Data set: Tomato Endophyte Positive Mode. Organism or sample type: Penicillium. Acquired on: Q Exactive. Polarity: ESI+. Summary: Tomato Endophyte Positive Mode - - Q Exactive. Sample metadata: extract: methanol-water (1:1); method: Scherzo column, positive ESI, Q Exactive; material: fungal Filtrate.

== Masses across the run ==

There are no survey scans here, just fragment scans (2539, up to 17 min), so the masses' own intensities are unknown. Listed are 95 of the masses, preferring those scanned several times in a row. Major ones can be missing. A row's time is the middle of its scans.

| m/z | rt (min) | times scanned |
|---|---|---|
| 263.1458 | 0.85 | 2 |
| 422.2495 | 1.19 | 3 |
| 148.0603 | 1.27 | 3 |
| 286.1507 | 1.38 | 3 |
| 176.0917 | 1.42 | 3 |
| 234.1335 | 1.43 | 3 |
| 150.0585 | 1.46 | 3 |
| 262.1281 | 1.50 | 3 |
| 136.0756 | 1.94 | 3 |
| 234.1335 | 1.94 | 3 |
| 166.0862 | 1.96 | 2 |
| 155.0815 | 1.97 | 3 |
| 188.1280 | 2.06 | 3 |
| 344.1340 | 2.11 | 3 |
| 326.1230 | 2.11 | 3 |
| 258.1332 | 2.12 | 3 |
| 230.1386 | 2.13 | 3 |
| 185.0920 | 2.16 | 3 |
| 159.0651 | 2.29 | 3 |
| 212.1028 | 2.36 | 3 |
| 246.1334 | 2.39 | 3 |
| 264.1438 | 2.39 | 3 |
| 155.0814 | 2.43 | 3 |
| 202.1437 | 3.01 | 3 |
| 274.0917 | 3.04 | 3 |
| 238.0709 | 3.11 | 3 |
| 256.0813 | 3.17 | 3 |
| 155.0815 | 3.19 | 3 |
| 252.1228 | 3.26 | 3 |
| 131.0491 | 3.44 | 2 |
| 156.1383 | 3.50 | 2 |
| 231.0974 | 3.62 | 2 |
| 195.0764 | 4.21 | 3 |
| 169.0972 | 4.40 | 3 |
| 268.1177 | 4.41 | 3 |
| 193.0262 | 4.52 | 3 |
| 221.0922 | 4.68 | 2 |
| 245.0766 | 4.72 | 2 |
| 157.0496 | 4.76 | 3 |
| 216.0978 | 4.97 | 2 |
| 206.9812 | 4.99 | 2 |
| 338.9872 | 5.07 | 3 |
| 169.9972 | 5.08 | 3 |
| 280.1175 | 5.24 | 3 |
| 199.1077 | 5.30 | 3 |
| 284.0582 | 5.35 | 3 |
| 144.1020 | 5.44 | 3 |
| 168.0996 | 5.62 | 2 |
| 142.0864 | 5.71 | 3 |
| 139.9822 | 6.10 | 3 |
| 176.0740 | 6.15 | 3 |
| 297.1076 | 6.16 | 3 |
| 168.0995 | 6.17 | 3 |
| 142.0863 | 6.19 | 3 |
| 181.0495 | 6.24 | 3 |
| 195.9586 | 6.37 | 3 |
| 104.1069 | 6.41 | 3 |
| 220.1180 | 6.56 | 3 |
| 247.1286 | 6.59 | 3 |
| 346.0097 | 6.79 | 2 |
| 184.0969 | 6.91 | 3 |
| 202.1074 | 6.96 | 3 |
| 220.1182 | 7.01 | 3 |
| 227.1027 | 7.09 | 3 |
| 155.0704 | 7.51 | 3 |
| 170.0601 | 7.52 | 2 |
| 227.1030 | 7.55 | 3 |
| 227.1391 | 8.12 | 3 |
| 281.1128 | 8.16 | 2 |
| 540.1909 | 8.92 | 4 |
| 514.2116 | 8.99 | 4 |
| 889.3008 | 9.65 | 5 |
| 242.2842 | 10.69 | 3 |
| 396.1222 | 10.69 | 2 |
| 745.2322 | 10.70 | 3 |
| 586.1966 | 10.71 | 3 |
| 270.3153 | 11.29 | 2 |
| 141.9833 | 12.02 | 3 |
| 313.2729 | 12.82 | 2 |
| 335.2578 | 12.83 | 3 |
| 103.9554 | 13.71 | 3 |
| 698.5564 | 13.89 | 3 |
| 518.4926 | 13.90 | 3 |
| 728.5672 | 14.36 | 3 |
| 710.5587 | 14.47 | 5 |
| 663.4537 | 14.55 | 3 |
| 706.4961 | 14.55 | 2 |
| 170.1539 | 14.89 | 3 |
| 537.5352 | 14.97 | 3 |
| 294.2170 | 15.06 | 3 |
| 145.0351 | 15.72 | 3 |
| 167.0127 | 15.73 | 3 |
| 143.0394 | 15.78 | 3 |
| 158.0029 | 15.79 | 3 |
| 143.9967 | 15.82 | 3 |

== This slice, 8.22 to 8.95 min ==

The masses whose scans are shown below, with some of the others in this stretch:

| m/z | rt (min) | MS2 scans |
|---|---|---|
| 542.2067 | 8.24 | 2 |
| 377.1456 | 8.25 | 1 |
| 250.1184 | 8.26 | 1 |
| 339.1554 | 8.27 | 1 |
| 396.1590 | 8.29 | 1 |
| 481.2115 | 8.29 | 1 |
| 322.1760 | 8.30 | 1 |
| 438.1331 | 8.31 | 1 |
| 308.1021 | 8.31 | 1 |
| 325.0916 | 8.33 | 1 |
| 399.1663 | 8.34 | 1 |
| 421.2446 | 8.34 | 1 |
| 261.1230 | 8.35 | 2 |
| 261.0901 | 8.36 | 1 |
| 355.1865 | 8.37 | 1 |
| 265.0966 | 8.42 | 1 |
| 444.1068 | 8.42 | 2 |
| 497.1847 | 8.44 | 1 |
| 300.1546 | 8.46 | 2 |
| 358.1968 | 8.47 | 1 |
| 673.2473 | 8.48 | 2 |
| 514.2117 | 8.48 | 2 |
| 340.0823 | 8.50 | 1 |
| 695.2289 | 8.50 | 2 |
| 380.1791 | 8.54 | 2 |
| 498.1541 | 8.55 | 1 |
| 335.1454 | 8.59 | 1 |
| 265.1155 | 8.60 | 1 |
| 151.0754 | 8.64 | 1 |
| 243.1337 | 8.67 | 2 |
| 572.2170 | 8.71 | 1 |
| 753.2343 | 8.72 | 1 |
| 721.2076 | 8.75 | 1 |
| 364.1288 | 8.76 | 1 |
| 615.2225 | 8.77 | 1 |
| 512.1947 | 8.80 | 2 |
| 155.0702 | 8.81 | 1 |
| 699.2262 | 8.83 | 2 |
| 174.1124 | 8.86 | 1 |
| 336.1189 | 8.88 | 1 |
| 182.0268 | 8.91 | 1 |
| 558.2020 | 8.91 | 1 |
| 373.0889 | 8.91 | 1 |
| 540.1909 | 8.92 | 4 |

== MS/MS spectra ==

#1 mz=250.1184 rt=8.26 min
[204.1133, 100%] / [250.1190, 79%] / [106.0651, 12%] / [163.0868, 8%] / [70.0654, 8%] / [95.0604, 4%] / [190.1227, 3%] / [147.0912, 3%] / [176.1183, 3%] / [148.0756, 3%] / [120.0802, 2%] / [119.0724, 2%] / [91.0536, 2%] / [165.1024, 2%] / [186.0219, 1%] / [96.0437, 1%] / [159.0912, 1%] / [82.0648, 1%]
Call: Likely formula C12H15N3O3 ([M+H]+, ion C12H16N3O3+). Estimated probability 0.70.
Peaks: 250.1190 C12H16N3O3+ (precursor); 204.1133 C11H14N3O+ (CH2O2 lost); 163.0868 C9H11N2O+ (C3H5NO2 lost); 106.0651 C7H8N+ (C5H8N2O3 lost); 70.0654 C4H8N+ (C8H8N2O3 lost)

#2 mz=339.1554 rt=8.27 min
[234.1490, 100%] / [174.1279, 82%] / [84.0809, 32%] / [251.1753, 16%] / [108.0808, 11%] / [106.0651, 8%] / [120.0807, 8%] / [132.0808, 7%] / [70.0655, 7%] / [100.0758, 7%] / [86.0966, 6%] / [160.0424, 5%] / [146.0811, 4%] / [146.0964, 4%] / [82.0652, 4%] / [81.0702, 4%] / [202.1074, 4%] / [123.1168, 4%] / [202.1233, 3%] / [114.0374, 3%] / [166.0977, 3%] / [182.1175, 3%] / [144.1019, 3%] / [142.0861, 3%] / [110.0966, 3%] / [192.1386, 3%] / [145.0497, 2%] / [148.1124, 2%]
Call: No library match. Tentative formulas, best first: C16H23N2O6+, score 0.49. Low-mass fragments fit 174.1279 C12H16N+, 132.0808 C9H10N+, 120.0807 C8H10N+, 108.0808 C7H10N+, 106.0651 C7H8N+, 100.0758 C5H10NO+, 86.0966 C5H12N+, 84.0809 C5H10N+, 70.0655 C4H8N+. Possible markers: 84.0809 (lysine or pipecolate immonium).

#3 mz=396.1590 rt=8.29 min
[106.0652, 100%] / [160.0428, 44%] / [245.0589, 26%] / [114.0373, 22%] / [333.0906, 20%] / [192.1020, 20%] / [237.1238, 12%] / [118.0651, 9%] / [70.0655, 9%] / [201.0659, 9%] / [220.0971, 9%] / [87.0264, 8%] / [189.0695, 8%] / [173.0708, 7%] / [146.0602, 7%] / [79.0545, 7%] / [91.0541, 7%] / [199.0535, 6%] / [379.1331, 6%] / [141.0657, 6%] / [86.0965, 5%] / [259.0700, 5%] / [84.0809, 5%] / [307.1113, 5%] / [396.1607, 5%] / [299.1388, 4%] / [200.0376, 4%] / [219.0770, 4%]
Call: Likely formula C18H25N3O5S ([M+H]+, ion C18H26N3O5S+). Estimated probability 0.92. Likely class: Carboxylic acids and derivatives.
Peaks: 396.1607 C18H26N3O5S+ (precursor); 379.1331 C18H23N2O5S+ (NH3 lost); 333.0906 C16H17N2O4S+; 307.1113 C15H19N2O3S+ (C3H7NO2 lost); 299.1388 C17H19N2O3+; 245.0589 C9H13N2O4S+ (C9H13NO lost); 237.1238 C12H17N2O3+ (C6H9NO2S lost); 220.0971 C12H14NO3+ (C6H12N2O2S lost); 219.0770 C11H11N2O3+ (C7H15NO2S lost); 201.0659 C11H9N2O2+ (C7H17NO3S lost); 200.0376 C8H10NO3S+ (C10H16N2O2 lost); 192.1020 C11H14NO2+; 173.0708 C10H9N2O+; 160.0428 C6H10NO2S+; 146.0602 C9H8NO+; 141.0657 C6H9N2O2+; 118.0651 C8H8N+; 114.0373 C5H8NS+; 106.0652 C7H8N+; 91.0541 C7H7+; 87.0264 C4H7S+; 86.0965 C5H12N+; 84.0809 C5H10N+; 79.0545 C6H7+; 70.0655 C4H8N+
Candidates for C18H25N3O5S [M+H]+, with the chance of each: CCOC(=O)C(NC(=O)C(N)c1ccccc1)C1NC(C(=O)O)C(C)(C)S1 (in silico): 22%; not listed: 78%

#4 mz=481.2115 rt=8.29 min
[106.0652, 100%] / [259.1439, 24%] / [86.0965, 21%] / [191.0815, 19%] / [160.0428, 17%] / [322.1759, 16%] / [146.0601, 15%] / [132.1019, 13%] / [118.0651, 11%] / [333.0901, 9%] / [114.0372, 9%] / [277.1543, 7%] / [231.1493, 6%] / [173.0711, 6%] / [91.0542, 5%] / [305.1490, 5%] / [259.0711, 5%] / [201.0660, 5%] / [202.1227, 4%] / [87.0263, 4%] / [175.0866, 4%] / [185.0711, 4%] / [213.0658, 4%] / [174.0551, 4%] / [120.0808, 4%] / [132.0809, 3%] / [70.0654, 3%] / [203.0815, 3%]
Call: Likely formula C22H32N4O6S ([M+H]+, ion C22H33N4O6S+). Estimated probability 0.98.
Peaks: 333.0901 C16H17N2O4S+ (C6H16N2O2 lost); 322.1759 C16H24N3O4+ (C6H9NO2S lost); 305.1490 C16H21N2O4+ (C6H12N2O2S lost); 277.1543 C15H21N2O3+; 259.1439 C15H19N2O2+; 231.1493 C14H19N2O+; 202.1227 C13H16NO+; 191.0815 C10H11N2O2+; 173.0711 C10H9N2O+; 160.0428 C6H10NO2S+; 146.0601 C9H8NO+; 132.1019 C6H14NO2+; 118.0651 C8H8N+; 114.0372 C5H8NS+; 106.0652 C7H8N+; 91.0542 C7H7+; 87.0263 C4H7S+; 86.0965 C5H12N+
Candidates, with the chance of each: CC(C)CC(NC(=O)C(NC(=O)C(N)c1ccccc1)C1NC(C(=O)O)C(C)(C)S1)C(=O)O as [M+H]+ (in silico): 14%; Pivampicillin, CC(C)(C)C(=O)OCOC(=O)C1N2C(=O)C(NC(=O)C(N)c3ccccc3)C2SC1(C)C as [M+NH4]+: 5%; not listed: 81%

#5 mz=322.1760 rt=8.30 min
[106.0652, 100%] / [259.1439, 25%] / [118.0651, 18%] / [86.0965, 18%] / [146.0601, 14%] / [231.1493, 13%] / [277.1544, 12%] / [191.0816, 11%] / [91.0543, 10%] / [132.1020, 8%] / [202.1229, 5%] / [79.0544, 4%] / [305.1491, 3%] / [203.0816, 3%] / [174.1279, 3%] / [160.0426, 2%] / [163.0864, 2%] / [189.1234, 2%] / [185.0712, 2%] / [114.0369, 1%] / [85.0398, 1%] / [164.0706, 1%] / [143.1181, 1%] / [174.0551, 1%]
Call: Composition C16H24N3O4+; not identified further. Estimated probability 0.99.
Peaks: 277.1544 C15H21N2O3+ (CH3NO lost); 259.1439 C15H19N2O2+ (CH5NO2 lost); 231.1493 C14H19N2O+ (C2H5NO3 lost); 202.1229 C13H16NO+ (C3H8N2O3 lost); 191.0816 C10H11N2O2+ (C6H13NO2 lost); 146.0601 C9H8NO+ (C7H16N2O3 lost); 132.1020 C6H14NO2+ (C10H10N2O2 lost); 118.0651 C8H8N+; 106.0652 C7H8N+; 91.0543 C7H7+; 86.0965 C5H12N+

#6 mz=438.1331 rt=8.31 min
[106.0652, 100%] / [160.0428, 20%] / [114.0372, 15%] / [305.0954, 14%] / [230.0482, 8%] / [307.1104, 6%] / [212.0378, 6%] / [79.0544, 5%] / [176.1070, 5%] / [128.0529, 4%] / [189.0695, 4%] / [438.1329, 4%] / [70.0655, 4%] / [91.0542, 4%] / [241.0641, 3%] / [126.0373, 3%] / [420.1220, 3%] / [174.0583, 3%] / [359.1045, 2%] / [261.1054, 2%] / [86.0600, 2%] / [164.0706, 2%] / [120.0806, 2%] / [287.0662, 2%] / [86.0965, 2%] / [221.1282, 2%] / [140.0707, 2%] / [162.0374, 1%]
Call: Likely formula C19H23N3O7S ([M+H]+, ion C19H24N3O7S+). Estimated probability 0.97.
Peaks: 438.1329 C19H24N3O7S+ (precursor); 307.1104 C15H19N2O3S+ (C4H5NO4 lost); 305.0954 C15H17N2O3S+ (C4H7NO4 lost); 230.0482 C9H12NO4S+; 212.0378 C9H10NO3S+; 176.1070 C11H14NO+; 160.0428 C6H10NO2S+; 128.0529 C6H10NS+; 114.0372 C5H8NS+; 106.0652 C7H8N+; 79.0544 C6H7+

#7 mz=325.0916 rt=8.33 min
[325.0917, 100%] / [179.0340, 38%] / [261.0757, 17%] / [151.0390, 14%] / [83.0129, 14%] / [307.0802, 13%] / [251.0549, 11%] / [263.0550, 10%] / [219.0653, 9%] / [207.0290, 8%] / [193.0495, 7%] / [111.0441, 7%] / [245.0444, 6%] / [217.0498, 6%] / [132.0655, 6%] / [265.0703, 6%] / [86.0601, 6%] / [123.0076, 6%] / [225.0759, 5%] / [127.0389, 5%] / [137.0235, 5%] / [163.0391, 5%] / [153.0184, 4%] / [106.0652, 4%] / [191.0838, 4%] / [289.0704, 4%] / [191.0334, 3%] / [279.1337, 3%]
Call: Likely formula C15H16O8 ([M+H]+, ion C15H17O8+). Estimated probability 0.86.
Peaks: 325.0917 C15H17O8+ (precursor); 307.0802 C15H15O7+ (H2O lost); 289.0704 C15H13O6+ (2 H2O lost); 265.0703 C13H13O6+ (C2H4O2 lost); 263.0550 C13H11O6+ (C2H6O2 lost); 261.0757 C14H13O5+ (CH2O2 + H2O lost); 251.0549 C12H11O6+ (C3H6O2 lost); 245.0444 C13H9O5+; 225.0759 C11H13O5+ (C4H4O3 lost); 219.0653 C12H11O4+ (C3H6O4 lost); 217.0498 C12H9O4+ (C3H8O4 lost); 207.0290 C10H7O5+ (C5H10O3 lost); 193.0495 C10H9O4+ (C5H8O4 lost); 191.0334 C10H7O4+ (C5H10O4 lost); 179.0340 C9H7O4+ (C6H10O4 lost); 163.0391 C9H7O3+ (C6H10O5 lost); 153.0184 C7H5O4+ (C8H12O4 lost); 151.0390 C8H7O3+ (C7H10O5 lost); 137.0235 C7H5O3+ (C8H12O5 lost); 127.0389 C6H7O3+ (C9H10O5 lost); 111.0441 C6H7O2+; 83.0129 C4H3O2+

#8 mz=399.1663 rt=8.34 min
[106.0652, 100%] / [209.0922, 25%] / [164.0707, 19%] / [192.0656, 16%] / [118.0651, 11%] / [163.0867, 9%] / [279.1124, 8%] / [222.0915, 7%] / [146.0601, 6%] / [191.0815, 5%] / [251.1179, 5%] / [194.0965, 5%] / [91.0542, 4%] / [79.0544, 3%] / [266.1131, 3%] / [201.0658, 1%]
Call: Likely formula C20H22N4O5 ([M+H]+, ion C20H23N4O5+). Estimated probability 0.99.
Peaks: 279.1124 C17H15N2O2+ (C3H8N2O3 lost); 251.1179 C16H15N2O+ (C4H8N2O4 lost); 222.0915 C15H12NO+ (C5H11N3O4 lost); 209.0922 C10H13N2O3+ (C10H10N2O2 lost); 194.0965 C14H12N+; 192.0656 C10H10NO3+; 191.0815 C10H11N2O2+; 164.0707 C9H10NO2+; 163.0867 C9H11N2O+; 146.0601 C9H8NO+; 118.0651 C8H8N+; 106.0652 C7H8N+
Candidates for C20H22N4O5 [M+H]+, with the chance of each: NC(C(=O)NCC(=O)NC(C(=O)NCC(=O)O)c1ccccc1)c1ccccc1 (in silico): 13%; not listed: 87%

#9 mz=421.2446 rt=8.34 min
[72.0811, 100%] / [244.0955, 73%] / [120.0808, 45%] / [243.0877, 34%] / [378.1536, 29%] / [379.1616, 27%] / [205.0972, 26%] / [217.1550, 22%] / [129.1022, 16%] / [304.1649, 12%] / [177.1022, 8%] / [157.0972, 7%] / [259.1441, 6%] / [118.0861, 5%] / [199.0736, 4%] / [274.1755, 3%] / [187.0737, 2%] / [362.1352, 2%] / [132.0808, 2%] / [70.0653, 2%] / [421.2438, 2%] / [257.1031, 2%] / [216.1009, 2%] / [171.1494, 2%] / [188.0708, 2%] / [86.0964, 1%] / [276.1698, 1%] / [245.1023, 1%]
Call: Likely formula C21H32N4O5 ([M+H]+, ion C21H33N4O5+). Estimated probability 0.97. Likely class: Polypeptides.
Peaks: 421.2438 C21H33N4O5+ (precursor); 304.1649 C16H22N3O3+ (C5H11NO2 lost); 259.1441 C15H19N2O2+ (C6H14N2O3 lost); 244.0955 C12H12N4O2+•; 217.1550 C10H21N2O3+; 205.0972 C11H13N2O2+; 177.1022 C10H13N2O+; 157.0972 C7H13N2O2+; 129.1022 C6H13N2O+; 120.0808 C8H10N+; 118.0861 C5H12NO2+; 72.0811 C4H10N+
Candidates for C21H32N4O5 [M+H]+, with the chance of each: CC(C)C(NC(=O)C(NC(=O)CNC(=O)C(N)Cc1ccccc1)C(C)C)C(=O)O (in silico): 19%; not listed: 81%

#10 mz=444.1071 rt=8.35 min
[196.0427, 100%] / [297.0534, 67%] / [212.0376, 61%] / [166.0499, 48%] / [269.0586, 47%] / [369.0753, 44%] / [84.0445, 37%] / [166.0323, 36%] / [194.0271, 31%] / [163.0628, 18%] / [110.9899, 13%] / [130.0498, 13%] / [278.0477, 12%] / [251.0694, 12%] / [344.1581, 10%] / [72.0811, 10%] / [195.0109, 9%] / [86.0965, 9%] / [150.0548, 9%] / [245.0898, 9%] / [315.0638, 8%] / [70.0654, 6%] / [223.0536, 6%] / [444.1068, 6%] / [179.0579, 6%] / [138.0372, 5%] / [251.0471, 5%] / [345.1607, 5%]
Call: Likely formula C17H21N3O9S ([M+H]+, ion C17H22N3O9S+). Estimated probability 0.92. Likely class: Carboxylic acids and derivatives.
Peaks: 444.1068 C17H22N3O9S+ (precursor); 369.0753 C15H17N2O7S+ (C2H5NO2 lost); 315.0638 C12H15N2O6S+ (C5H7NO3 lost); 297.0534 C12H13N2O5S+ (C5H9NO4 lost); 278.0477 C13H12NO4S+ (C4H10N2O5 lost); 269.0586 C11H13N2O4S+ (C6H9NO5 lost); 223.0536 C10H11N2O2S+; 212.0376 C9H10NO3S+; 196.0427 C9H10NO2S+; 195.0109 C9H7O3S+; 194.0271 C9H8NO2S+; 166.0499 C8H8NO3+; 166.0323 C8H8NOS+; 163.0628 C9H9NO2+•; 150.0548 C8H8NO2+; 138.0372 C7H8NS+; 130.0498 C5H8NO3+; 110.9899 C5H3OS+; 86.0965 C5H12N+; 84.0445 C4H6NO+; 72.0811 C4H10N+; 70.0654 C4H8N+

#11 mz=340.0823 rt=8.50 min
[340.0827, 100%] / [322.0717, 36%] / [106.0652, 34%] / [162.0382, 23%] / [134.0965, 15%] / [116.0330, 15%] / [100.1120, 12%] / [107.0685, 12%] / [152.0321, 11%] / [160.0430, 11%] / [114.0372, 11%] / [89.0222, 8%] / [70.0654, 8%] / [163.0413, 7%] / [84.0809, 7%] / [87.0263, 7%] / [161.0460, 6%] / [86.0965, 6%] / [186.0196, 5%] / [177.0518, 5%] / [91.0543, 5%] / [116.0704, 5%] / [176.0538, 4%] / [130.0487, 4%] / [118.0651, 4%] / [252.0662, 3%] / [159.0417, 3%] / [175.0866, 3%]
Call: Ion formula probably C13H19NNaO6S+. This ion alone may not settle the call. Estimated probability 0.55.
Peaks: 340.0827 C13H19NNaO6S+ (precursor); 322.0717 C13H17NNaO5S+ (H2O lost); 252.0662 C10H15NNaO3S+ (C3H4O3 lost); 177.0518 C8H10NaO3+ (C5H9NO3S lost); 160.0430 C6H10NO2S+ (C7H9NaO4 lost); 159.0417 C8H8NaO2+ (C5H11NO4S lost); 152.0321 C5H7NNaO3+ (C8H12O3S lost); 134.0965 C9H12N+; 118.0651 C8H8N+; 116.0704 C5H10NO2+; 114.0372 C5H8NS+; 106.0652 C7H8N+; 100.1120 C6H14N+; 91.0543 C7H7+; 87.0263 C4H7S+; 86.0965 C5H12N+; 84.0809 C5H10N+; 70.0654 C4H8N+

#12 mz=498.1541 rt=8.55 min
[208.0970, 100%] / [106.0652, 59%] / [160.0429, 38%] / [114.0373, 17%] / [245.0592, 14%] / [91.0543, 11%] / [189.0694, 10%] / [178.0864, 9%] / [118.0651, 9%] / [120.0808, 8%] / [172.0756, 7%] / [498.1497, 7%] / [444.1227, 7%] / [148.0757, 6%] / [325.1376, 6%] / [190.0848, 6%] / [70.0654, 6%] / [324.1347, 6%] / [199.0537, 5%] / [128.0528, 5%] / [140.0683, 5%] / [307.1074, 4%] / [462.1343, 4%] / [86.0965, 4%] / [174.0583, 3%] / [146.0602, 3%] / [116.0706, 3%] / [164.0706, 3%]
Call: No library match. Tentative formulas, best first: C21H28N3O9S+, score 0.46. Low-mass fragments fit 120.0808 C8H10N+, 118.0651 C8H8N+, 106.0652 C7H8N+, 91.0543 C7H7+, 70.0654 C4H8N+.

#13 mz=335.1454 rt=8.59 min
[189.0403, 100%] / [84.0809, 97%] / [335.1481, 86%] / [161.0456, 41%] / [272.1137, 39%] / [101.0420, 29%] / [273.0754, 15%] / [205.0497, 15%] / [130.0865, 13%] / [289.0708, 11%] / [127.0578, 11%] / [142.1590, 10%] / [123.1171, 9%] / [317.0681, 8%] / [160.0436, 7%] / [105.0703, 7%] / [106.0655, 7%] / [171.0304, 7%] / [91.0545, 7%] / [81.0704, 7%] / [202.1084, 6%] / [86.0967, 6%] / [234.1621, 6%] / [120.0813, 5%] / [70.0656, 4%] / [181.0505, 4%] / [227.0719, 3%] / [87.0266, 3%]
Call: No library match. Tentative formulas, best first: C14H27N2O3S2+, score 0.13. Low-mass fragments fit 130.0865 C6H12NO2+, 123.1171 C9H15+, 120.0813 C8H10N+, 106.0655 C7H8N+, 105.0703 C8H9+, 91.0545 C7H7+, 86.0967 C5H12N+, 84.0809 C5H10N+, 81.0704 C6H9+. Possible markers: 84.0809 (lysine or pipecolate immonium).

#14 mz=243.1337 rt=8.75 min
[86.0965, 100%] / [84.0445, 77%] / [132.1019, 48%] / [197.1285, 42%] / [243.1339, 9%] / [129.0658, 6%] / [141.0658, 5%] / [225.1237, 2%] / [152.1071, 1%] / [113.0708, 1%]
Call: Likely formula C11H18N2O4 ([M+H]+, ion C11H19N2O4+). Estimated probability 0.83. Likely class: Carboxylic acids and derivatives.
Peaks: 243.1339 C11H19N2O4+ (precursor); 197.1285 C10H17N2O2+ (CH2O2 lost); 141.0658 C6H9N2O2+ (C5H10O2 lost); 132.1019 C6H14NO2+ (C5H5NO2 lost); 129.0658 C5H9N2O2+ (C6H10O2 lost); 86.0965 C5H12N+ (C6H7NO4 lost); 84.0445 C4H6NO+ (C7H13NO3 lost)
Candidates for C11H18N2O4 [M+H]+, with the chance of each: 3-(5-butan-2-yl-3,6-dioxopiperazin-2-yl)propanoic acid, CCC(C)C1NC(=O)C(CCC(=O)O)NC1=O: 4%; PyroglutamylIsoleucine, CCC(C)C(NC(=O)C1CCC(=O)N1)C(=O)O: 4%; Pyroglutamylleucine, CC(C)CC(NC(=O)C1CCC(=O)N1)C(=O)O: 4%; not listed: 88%

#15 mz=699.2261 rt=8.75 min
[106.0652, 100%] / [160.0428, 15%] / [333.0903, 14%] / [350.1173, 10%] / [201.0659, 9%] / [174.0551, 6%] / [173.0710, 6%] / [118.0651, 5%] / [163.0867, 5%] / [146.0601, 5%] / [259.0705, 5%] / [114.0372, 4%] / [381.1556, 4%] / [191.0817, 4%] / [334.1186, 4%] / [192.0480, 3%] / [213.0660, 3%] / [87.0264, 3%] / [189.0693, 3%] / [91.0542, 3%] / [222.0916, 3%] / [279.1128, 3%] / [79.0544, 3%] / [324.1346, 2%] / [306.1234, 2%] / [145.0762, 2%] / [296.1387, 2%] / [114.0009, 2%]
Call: Likely formula C32H38N6O8S2 ([M+H]+, ion C32H39N6O8S2+). Estimated probability 0.89. Likely class: Peptidomimetics.
Peaks: 174.0551 C10H8NO2+; 173.0710 C10H9N2O+; 163.0867 C9H11N2O+; 160.0428 C6H10NO2S+; 146.0601 C9H8NO+; 118.0651 C8H8N+; 114.0372 C5H8NS+; 106.0652 C7H8N+
Candidates, with the chance of each: CC1(C)SC(C(NC(=O)C(N)c2ccccc2)C(=O)NC(C(=O)NC2C(=O)N3C2SC(C)(C)C3C(=O)O)c2ccccc2)NC1C(=O)O as [M+H]+: 47%; Ampicillin, CC1(C)SC2C(NC(=O)C(N)c3ccccc3)C(=O)N2C1C(=O)O as [2M+H]+: 20%; not listed: 33%

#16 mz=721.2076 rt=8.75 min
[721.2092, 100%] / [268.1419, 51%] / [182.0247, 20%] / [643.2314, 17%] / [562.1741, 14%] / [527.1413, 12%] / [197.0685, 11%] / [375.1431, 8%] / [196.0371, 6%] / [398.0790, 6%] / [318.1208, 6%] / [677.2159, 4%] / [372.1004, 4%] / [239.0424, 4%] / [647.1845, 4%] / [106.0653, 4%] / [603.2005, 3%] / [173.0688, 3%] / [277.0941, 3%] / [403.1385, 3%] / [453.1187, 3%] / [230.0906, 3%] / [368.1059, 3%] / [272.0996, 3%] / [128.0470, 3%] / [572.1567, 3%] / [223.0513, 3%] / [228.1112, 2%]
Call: Comes out with scan 15, and the two masses fit one molecule, C32H38N6O8S2, as [M+H]+ there and [M+Na]+ here. [M+Na]+ of C32H38N6O8S2; probably CC1(C)SC(C(NC(=O)C(N)c2ccccc2)C(=O)NC(C(=O)NC2C(=O)N3C2SC(C)(C)C3C(=O)O)c2ccccc2)NC1C(=O)O or a near isomer. Estimated probability 0.76. Likely class: Peptidomimetics.
Peaks: 721.2092 C32H38N6NaO8S2+ (precursor); 643.2314 C31H36N6NaO6S+ (CH2O2S lost); 268.1419 C14H19N3NaO+; 228.1112 C11H15N3NaO+; 197.0685 C10H10N2NaO+; 196.0371 C10H7NNaO2+; 182.0247 C6H9NNaO2S+; 173.0688 C8H10N2NaO+; 128.0470 C7H7NNa+; 106.0653 C7H8N+

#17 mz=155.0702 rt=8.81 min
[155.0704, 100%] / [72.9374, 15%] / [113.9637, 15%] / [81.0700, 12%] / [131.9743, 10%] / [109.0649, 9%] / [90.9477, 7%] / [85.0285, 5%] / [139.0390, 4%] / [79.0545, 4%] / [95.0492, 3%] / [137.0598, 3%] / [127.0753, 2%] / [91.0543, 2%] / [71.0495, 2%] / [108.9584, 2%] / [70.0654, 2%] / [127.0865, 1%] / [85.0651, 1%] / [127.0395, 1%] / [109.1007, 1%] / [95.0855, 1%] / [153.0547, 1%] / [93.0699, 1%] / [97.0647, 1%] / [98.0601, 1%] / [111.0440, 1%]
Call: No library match. No confident formula. Precursor loses H2O to 137.0598, CH2O2 to 109.0649, C2H4O2 to 95.0492, C2H2O3 to 81.0700. Low-mass fragments fit 153.0547 C8H9O3+, 139.0390 C7H7O3+, 137.0598 C8H9O2+, 127.0753 C7H11O2+, 127.0395 C6H7O3+, 109.0649 C7H9O+, 95.0855 C7H11+, 95.0492 C6H7O+, 93.0699 C7H9+, 91.0543 C7H7+, 85.0651 C5H9O+, 85.0285 C4H5O2+, 81.0700 C6H9+, 79.0545 C6H7+, 71.0495 C4H7O+.

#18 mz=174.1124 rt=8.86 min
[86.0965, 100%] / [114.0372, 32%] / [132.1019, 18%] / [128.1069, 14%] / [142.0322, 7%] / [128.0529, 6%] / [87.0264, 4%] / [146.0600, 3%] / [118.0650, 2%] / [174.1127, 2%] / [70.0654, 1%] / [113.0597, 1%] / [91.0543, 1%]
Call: Likely formula C8H15NO3 ([M+H]+, ion C8H16NO3+). Estimated probability 0.96. Likely class: Carboxylic acids and derivatives.
Peaks: 174.1127 C8H16NO3+ (precursor); 132.1019 C6H14NO2+ (C2H2O lost); 128.1069 C7H14NO+ (CH2O2 lost); 86.0965 C5H12N+ (C3H4O3 lost)
Candidates for C8H15NO3 [M+H]+, with the chance of each: N-acetyl-l-leucine, CC(=O)NC(CC(C)C)C(=O)O: 48%; N-Acetyl-allo-isoleucine, CCC(C)C(NC(C)=O)C(=O)O: 6%; not listed: 46%

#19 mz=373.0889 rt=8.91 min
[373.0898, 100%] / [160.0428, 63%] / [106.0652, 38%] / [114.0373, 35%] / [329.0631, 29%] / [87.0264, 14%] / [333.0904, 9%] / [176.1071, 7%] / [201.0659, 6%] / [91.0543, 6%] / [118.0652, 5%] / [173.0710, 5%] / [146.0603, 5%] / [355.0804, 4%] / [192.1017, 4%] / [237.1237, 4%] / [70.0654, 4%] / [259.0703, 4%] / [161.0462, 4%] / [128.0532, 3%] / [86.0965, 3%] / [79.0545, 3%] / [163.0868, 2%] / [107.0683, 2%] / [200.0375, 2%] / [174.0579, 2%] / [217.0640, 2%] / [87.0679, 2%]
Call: Ion formula probably C15H21N2O5S2+. Estimated probability 0.55.
Peaks: 373.0898 C15H21N2O5S2+ (precursor); 329.0631 C13H17N2O4S2+ (C2H4O lost); 237.1237 C12H17N2O3+ (C3H4O2S2 lost); 201.0659 C11H9N2O2+; 192.1017 C11H14NO2+ (C4H7NO3S2 lost); 176.1071 C11H14NO+ (C4H7NO4S2 lost); 173.0710 C10H9N2O+; 160.0428 C6H10NO2S+; 146.0603 C9H8NO+; 128.0532 C6H10NS+; 118.0652 C8H8N+; 114.0373 C5H8NS+; 106.0652 C7H8N+; 91.0543 C7H7+; 87.0264 C4H7S+; 86.0965 C5H12N+; 79.0545 C6H7+; 70.0654 C4H8N+

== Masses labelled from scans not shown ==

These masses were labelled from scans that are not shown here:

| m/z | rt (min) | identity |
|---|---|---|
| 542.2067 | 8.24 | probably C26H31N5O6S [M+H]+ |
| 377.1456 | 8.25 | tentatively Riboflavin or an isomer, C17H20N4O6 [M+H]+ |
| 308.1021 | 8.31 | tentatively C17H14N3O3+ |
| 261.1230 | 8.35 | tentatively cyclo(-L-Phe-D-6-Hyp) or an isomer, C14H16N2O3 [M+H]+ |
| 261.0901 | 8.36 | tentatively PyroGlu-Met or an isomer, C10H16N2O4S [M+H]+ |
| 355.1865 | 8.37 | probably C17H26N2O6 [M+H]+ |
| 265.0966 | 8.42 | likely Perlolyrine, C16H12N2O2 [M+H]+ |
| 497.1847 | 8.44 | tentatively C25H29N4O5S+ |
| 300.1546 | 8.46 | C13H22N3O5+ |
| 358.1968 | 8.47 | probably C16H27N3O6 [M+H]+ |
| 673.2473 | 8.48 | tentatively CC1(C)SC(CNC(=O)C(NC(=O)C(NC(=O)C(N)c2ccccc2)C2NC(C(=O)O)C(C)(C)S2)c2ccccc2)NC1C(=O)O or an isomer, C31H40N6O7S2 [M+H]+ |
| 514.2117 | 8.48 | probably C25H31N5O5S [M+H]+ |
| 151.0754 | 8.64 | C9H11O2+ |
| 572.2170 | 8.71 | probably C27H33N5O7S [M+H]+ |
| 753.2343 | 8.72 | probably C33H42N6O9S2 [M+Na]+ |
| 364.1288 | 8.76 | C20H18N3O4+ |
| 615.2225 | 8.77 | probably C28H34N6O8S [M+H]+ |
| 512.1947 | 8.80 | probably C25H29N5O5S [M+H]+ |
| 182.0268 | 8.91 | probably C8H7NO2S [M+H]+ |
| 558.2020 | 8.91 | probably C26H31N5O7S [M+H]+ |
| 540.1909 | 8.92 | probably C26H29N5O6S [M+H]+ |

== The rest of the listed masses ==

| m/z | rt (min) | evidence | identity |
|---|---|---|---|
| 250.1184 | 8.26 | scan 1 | probably C12H15N3O3 [M+H]+ |
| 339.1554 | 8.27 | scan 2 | unknown |
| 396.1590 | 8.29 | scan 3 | probably C18H25N3O5S [M+H]+ |
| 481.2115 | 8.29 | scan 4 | probably C22H32N4O6S [M+H]+ |
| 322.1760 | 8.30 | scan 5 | C16H24N3O4+ |
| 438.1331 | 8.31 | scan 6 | probably C19H23N3O7S [M+H]+ |
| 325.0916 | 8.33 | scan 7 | probably C15H16O8 [M+H]+ |
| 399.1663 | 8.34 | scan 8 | probably C20H22N4O5 [M+H]+ |
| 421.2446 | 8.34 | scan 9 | probably C21H32N4O5 [M+H]+ |
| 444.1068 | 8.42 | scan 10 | probably C17H21N3O9S [M+H]+ |
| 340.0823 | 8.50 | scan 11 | tentatively C13H19NNaO6S+ |
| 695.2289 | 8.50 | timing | probably [M+Na]+ of the molecule that gives 673.2473 (C31H40N6O7S2) |
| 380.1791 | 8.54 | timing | probably [M+Na]+ of the molecule that gives 358.1968 (C16H27N3O6) |
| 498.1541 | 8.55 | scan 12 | unknown |
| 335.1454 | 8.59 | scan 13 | unknown |
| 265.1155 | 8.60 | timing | probably [M+Na]+ of the molecule that gives 243.1337 (C11H18N2O4) |
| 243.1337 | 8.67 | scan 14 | probably C11H18N2O4 [M+H]+ |
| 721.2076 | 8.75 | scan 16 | likely CC1(C)SC(C(NC(=O)C(N)c2ccccc2)C(=O)NC(C(=O)NC2C(=O)N3C2SC(C)(C)C3C(=O)O)c2ccccc2)NC1C(=O)O or an isomer, C32H38N6O8S2 [M+Na]+ |
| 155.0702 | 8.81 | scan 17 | unknown |
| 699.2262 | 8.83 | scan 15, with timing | probably [M+H]+ of the molecule that gives 721.2076 (C32H38N6O8S2) |
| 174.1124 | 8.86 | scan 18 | probably C8H15NO3 [M+H]+ |
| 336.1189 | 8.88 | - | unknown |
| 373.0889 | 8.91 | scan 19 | tentatively C15H21N2O5S2+ |

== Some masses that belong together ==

- At 8.47 min, 2 masses probably come from one molecule, C16H27N3O6: 358.1968 [M+H]+ and 380.1791 [M+Na]+.
- At 8.48 min, 2 masses probably come from one molecule, tentatively CC1(C)SC(CNC(=O)C(NC(=O)C(NC(=O)C(N)c2ccccc2)C2NC(C(=O)O)C(C)(C)S2)c2ccccc2)NC1C(=O)O or an isomer (C31H40N6O7S2): 673.2473 [M+H]+ and 695.2289 [M+Na]+.
- At 8.67 min, 2 masses probably come from one molecule, C11H18N2O4: 243.1337 [M+H]+ and 265.1155 [M+Na]+.
- At 8.75 min, 2 masses probably come from one molecule, likely CC1(C)SC(C(NC(=O)C(N)c2ccccc2)C(=O)NC(C(=O)NC2C(=O)N3C2SC(C)(C)C3C(=O)O)c2ccccc2)NC1C(=O)O or an isomer (C32H38N6O8S2): 721.2076 [M+Na]+ and 699.2262 [M+H]+.